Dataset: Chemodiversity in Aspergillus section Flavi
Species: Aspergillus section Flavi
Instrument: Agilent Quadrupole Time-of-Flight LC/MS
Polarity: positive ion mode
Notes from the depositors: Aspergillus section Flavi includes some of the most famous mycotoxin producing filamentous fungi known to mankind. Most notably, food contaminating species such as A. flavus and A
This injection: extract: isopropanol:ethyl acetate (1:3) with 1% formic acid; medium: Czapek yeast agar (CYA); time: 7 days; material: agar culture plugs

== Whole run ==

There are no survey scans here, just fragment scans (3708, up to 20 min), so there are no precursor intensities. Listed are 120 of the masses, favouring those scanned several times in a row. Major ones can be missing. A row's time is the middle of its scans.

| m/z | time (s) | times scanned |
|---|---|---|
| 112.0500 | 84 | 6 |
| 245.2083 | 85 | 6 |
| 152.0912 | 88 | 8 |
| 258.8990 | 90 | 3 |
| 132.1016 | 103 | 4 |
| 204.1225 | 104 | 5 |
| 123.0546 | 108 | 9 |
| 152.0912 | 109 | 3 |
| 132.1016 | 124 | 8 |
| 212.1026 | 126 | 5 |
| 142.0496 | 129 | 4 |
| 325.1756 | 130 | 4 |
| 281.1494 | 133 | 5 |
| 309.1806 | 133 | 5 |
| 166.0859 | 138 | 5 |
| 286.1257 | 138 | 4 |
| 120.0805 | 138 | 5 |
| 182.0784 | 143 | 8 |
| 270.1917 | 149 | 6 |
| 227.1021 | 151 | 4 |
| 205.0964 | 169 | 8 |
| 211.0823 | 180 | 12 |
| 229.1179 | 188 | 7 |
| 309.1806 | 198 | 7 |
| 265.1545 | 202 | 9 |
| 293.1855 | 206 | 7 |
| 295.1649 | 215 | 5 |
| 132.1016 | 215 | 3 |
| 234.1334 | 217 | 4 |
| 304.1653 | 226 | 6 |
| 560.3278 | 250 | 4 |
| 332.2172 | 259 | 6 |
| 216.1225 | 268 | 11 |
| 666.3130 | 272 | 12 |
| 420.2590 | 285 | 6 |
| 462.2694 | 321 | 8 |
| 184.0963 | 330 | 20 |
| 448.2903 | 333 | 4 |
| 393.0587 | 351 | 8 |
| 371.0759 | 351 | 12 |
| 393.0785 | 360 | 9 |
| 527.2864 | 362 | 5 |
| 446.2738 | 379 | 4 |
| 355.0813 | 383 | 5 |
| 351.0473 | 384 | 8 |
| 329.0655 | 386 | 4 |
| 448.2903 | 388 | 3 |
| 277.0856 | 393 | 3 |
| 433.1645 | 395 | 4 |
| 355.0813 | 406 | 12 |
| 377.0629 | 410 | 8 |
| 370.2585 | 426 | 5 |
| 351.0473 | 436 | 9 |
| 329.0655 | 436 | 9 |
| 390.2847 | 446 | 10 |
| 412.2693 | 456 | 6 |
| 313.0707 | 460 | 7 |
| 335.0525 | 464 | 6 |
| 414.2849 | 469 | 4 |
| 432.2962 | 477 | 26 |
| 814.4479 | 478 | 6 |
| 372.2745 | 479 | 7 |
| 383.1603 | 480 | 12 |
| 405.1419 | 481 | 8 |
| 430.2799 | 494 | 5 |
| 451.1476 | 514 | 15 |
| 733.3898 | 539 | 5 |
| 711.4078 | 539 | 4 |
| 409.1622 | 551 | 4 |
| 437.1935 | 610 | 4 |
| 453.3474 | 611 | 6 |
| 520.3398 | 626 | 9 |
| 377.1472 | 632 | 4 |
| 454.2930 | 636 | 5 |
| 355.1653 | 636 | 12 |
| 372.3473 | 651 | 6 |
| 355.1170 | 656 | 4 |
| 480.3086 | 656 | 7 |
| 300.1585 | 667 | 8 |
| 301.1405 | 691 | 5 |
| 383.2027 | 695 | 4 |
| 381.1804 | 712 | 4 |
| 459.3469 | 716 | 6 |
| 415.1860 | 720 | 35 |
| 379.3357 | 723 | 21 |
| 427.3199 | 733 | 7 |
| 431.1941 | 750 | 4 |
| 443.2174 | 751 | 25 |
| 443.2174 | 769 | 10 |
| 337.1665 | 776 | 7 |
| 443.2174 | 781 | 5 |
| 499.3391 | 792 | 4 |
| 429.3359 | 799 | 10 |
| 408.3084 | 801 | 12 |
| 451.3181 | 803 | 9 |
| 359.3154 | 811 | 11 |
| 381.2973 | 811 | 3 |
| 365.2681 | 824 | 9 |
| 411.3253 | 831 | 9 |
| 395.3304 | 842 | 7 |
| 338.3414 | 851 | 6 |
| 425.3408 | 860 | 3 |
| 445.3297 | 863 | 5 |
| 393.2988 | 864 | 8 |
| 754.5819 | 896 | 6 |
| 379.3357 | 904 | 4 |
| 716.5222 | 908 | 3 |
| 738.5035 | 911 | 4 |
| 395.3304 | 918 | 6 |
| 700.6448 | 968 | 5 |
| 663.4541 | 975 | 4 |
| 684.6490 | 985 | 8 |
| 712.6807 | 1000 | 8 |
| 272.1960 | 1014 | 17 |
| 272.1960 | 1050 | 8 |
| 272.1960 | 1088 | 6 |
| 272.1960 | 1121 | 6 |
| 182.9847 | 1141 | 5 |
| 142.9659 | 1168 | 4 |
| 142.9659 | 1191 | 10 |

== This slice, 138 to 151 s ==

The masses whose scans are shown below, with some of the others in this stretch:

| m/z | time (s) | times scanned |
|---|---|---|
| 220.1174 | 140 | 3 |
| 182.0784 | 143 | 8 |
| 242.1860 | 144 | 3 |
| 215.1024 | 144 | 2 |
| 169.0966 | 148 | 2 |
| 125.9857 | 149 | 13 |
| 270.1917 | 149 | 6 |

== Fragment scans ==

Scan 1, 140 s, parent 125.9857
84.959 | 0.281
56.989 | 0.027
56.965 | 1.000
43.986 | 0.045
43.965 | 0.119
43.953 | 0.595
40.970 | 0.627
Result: Reads as inorganic or metal-containing ion.

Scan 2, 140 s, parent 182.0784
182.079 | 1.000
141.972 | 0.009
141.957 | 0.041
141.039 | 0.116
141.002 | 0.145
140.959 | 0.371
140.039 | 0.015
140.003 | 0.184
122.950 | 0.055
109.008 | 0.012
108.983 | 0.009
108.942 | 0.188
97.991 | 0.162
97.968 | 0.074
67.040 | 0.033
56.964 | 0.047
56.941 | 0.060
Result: Best ion formula, uncertain: C7H13NNaO3+. This scan alone may not settle the call.

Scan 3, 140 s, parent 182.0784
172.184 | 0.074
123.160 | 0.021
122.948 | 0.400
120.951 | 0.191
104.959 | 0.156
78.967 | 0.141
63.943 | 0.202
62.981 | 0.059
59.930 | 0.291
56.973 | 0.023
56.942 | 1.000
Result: Best ion formula, uncertain: C7H13NNaO3+. This scan alone may not settle the call. Some main peaks are unassigned, so the spectrum may be mixed.

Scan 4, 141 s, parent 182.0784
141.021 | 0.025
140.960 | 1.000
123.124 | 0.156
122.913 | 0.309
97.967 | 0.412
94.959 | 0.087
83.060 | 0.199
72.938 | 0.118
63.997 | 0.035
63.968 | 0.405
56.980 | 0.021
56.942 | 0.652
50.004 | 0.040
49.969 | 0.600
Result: Best ion formula, uncertain: C7H13NNaO3+. This scan alone may not settle the call. Some main peaks are unassigned, so the spectrum may be mixed.

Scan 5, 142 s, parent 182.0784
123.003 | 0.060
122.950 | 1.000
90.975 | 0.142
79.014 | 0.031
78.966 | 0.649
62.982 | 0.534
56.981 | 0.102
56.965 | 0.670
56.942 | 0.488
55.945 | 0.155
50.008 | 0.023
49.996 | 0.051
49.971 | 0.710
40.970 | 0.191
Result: Best ion formula, uncertain: C7H13NNaO3+. This scan alone may not settle the call. Some main peaks are unassigned, so the spectrum may be mixed.

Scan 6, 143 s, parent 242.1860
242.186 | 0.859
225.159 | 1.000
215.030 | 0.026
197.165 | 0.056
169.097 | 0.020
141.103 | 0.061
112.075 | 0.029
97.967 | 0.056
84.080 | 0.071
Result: Fragments: 225.159 C12H21N2O2+, 141.103 C7H13N2O+, 84.080 C5H10N+. C12H24N3O2+; most likely C12H23N3O2 as [M+H]+. No structure assigned.
Possible structures for C12H23N3O2 [M+H]+ (probability): 0.40 3-(4-aminobutyl)-6-(2-methylpropyl)piperazine-2,5-dione, CC(C)CC1NC(=O)C(CCCCN)NC1=O; 0.10 3-(4-aminobutyl)-6-[(2S)-butan-2-yl]piperazine-2,5-dione, CCC(C)C1NC(=O)C(CCCCN)NC1=O (in silico); 0.50 not listed

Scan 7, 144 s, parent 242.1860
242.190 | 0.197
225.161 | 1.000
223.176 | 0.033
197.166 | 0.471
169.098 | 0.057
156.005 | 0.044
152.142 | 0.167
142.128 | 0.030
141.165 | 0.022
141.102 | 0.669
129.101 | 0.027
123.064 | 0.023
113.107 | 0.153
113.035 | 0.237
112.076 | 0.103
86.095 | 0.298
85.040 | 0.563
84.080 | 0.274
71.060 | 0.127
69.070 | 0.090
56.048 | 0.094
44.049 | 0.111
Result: Assigned product ions: 225.161 C12H21N2O2+, 141.102 C7H13N2O+, 85.040 C3H5N2O+, 84.080 C5H10N+. C12H24N3O2+; most likely C12H23N3O2 as [M+H]+. No structure assigned.
Possible structures for C12H23N3O2 [M+H]+ (probability): 0.40 3-(4-aminobutyl)-6-(2-methylpropyl)piperazine-2,5-dione, CC(C)CC1NC(=O)C(CCCCN)NC1=O; 0.10 3-(4-aminobutyl)-6-[(2S)-butan-2-yl]piperazine-2,5-dione, CCC(C)C1NC(=O)C(CCCCN)NC1=O (in silico); 0.50 not listed

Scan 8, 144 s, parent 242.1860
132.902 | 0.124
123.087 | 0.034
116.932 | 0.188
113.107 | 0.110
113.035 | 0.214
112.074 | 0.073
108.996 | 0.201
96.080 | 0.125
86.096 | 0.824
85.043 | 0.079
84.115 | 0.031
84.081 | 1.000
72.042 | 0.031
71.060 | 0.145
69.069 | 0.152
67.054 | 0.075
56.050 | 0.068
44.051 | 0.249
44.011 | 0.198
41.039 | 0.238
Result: Fragments: 113.035 C4H5N2O2+, 86.096 C5H12N+, 84.081 C5H10N+, 71.060 C3H7N2+, 69.069 C5H9+, 41.039 C3H5+. Best ion formula, uncertain: C12H24N3O2+.

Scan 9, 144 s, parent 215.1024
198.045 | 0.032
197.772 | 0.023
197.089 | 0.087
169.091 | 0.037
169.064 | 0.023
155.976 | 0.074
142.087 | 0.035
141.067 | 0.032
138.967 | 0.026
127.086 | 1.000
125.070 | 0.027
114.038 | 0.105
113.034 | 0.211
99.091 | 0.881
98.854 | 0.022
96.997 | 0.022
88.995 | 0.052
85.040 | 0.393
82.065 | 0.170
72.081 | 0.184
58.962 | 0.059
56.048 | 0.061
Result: C9H15N2O4+; most likely C9H14N2O4 as [M+H]+. No structure assigned.

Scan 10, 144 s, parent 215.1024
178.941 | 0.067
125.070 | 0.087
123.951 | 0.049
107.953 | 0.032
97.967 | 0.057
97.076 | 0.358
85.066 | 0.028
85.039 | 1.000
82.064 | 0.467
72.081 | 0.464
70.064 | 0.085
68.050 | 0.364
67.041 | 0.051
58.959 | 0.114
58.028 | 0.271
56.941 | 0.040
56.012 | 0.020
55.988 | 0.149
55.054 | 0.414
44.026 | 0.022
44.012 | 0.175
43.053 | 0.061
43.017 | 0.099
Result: Fragment formulas: 85.039 C3H5N2O+, 82.064 C5H8N+. Best ion formula, uncertain: C9H15N2O4+.
Possible structures for C9H14N2O4 [M+H]+ (probability): 0.07 CC1CN(C)C2(C)OC(=O)C(=O)OC2N1; 0.04 CCOC(=O)C1CCC2CN1C(=O)N2O; 0.03 CC(C)C1NC(=O)COC(=O)CNC1=O (in silico); 0.86 not listed

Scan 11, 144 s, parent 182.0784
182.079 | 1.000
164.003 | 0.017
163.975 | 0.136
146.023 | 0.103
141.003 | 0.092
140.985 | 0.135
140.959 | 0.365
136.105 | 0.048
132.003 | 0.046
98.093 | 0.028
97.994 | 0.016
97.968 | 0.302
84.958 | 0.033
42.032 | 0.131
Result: Best ion formula, uncertain: C7H13NNaO3+. This scan alone may not settle the call. Some main peaks are unassigned, so the spectrum may be mixed.

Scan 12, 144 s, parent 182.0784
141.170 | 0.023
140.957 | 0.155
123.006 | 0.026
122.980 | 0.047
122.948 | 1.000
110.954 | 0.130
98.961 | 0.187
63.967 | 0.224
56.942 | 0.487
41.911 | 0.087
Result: Best ion formula, uncertain: C7H13NNaO3+. This scan alone may not settle the call. Some main peaks are unassigned, so the spectrum may be mixed.

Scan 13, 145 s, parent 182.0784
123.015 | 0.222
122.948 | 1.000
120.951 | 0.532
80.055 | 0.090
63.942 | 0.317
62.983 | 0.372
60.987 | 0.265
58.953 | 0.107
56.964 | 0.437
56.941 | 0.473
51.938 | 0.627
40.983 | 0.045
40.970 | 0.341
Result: Best ion formula, uncertain: C7H13NNaO3+. This scan alone may not settle the call. Some main peaks are unassigned, so the spectrum may be mixed.

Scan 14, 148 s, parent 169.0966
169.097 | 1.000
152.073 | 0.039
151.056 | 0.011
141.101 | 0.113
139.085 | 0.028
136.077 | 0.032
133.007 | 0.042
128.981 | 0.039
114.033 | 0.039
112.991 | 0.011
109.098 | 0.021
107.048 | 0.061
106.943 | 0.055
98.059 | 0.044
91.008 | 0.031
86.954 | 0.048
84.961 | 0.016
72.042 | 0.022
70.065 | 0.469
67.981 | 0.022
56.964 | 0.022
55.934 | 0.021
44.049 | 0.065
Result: Fragments: 98.059 C5H8NO+, 70.065 C4H8N+, 44.049 C2H6N+. C8H13N2O2+; most likely C8H12N2O2 as [M+H]+. No structure assigned.
Possible structures for C8H12N2O2 [M+H]+ (probability): 0.31 Cyclo(-Ala-Pro), CC1N=C(O)C2CCCN2C1=O; 0.69 not listed

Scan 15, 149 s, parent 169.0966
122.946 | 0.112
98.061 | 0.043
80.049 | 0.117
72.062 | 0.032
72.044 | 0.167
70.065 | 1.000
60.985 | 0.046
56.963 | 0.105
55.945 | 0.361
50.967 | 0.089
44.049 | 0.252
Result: Assigned ions: 72.044 C3H6NO+, 70.065 C4H8N+, 44.049 C2H6N+. Tentatively Cyclo(-Ala-Pro), CC1N=C(O)C2CCCN2C1=O (C8H12N2O2, [M+H]+).
Possible structures for C8H12N2O2 [M+H]+ (probability): 0.62 Cyclo(-Ala-Pro), CC1N=C(O)C2CCCN2C1=O; 0.38 not listed

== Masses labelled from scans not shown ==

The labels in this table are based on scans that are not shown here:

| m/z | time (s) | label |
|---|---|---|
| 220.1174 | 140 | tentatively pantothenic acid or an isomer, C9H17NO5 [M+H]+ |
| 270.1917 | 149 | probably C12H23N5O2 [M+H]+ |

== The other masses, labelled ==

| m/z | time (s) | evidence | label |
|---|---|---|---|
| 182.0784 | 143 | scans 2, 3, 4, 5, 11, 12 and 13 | tentatively C7H13NNaO3+ |
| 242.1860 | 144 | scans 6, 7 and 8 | probably C12H23N3O2 [M+H]+ |
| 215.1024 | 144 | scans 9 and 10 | probably C9H14N2O4 [M+H]+ |
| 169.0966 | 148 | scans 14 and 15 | tentatively Cyclo(-Ala-Pro), C8H12N2O2 [M+H]+ |
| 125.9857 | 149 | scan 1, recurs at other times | probably an inorganic or metal-containing ion (perhaps background, or a peak's tail) |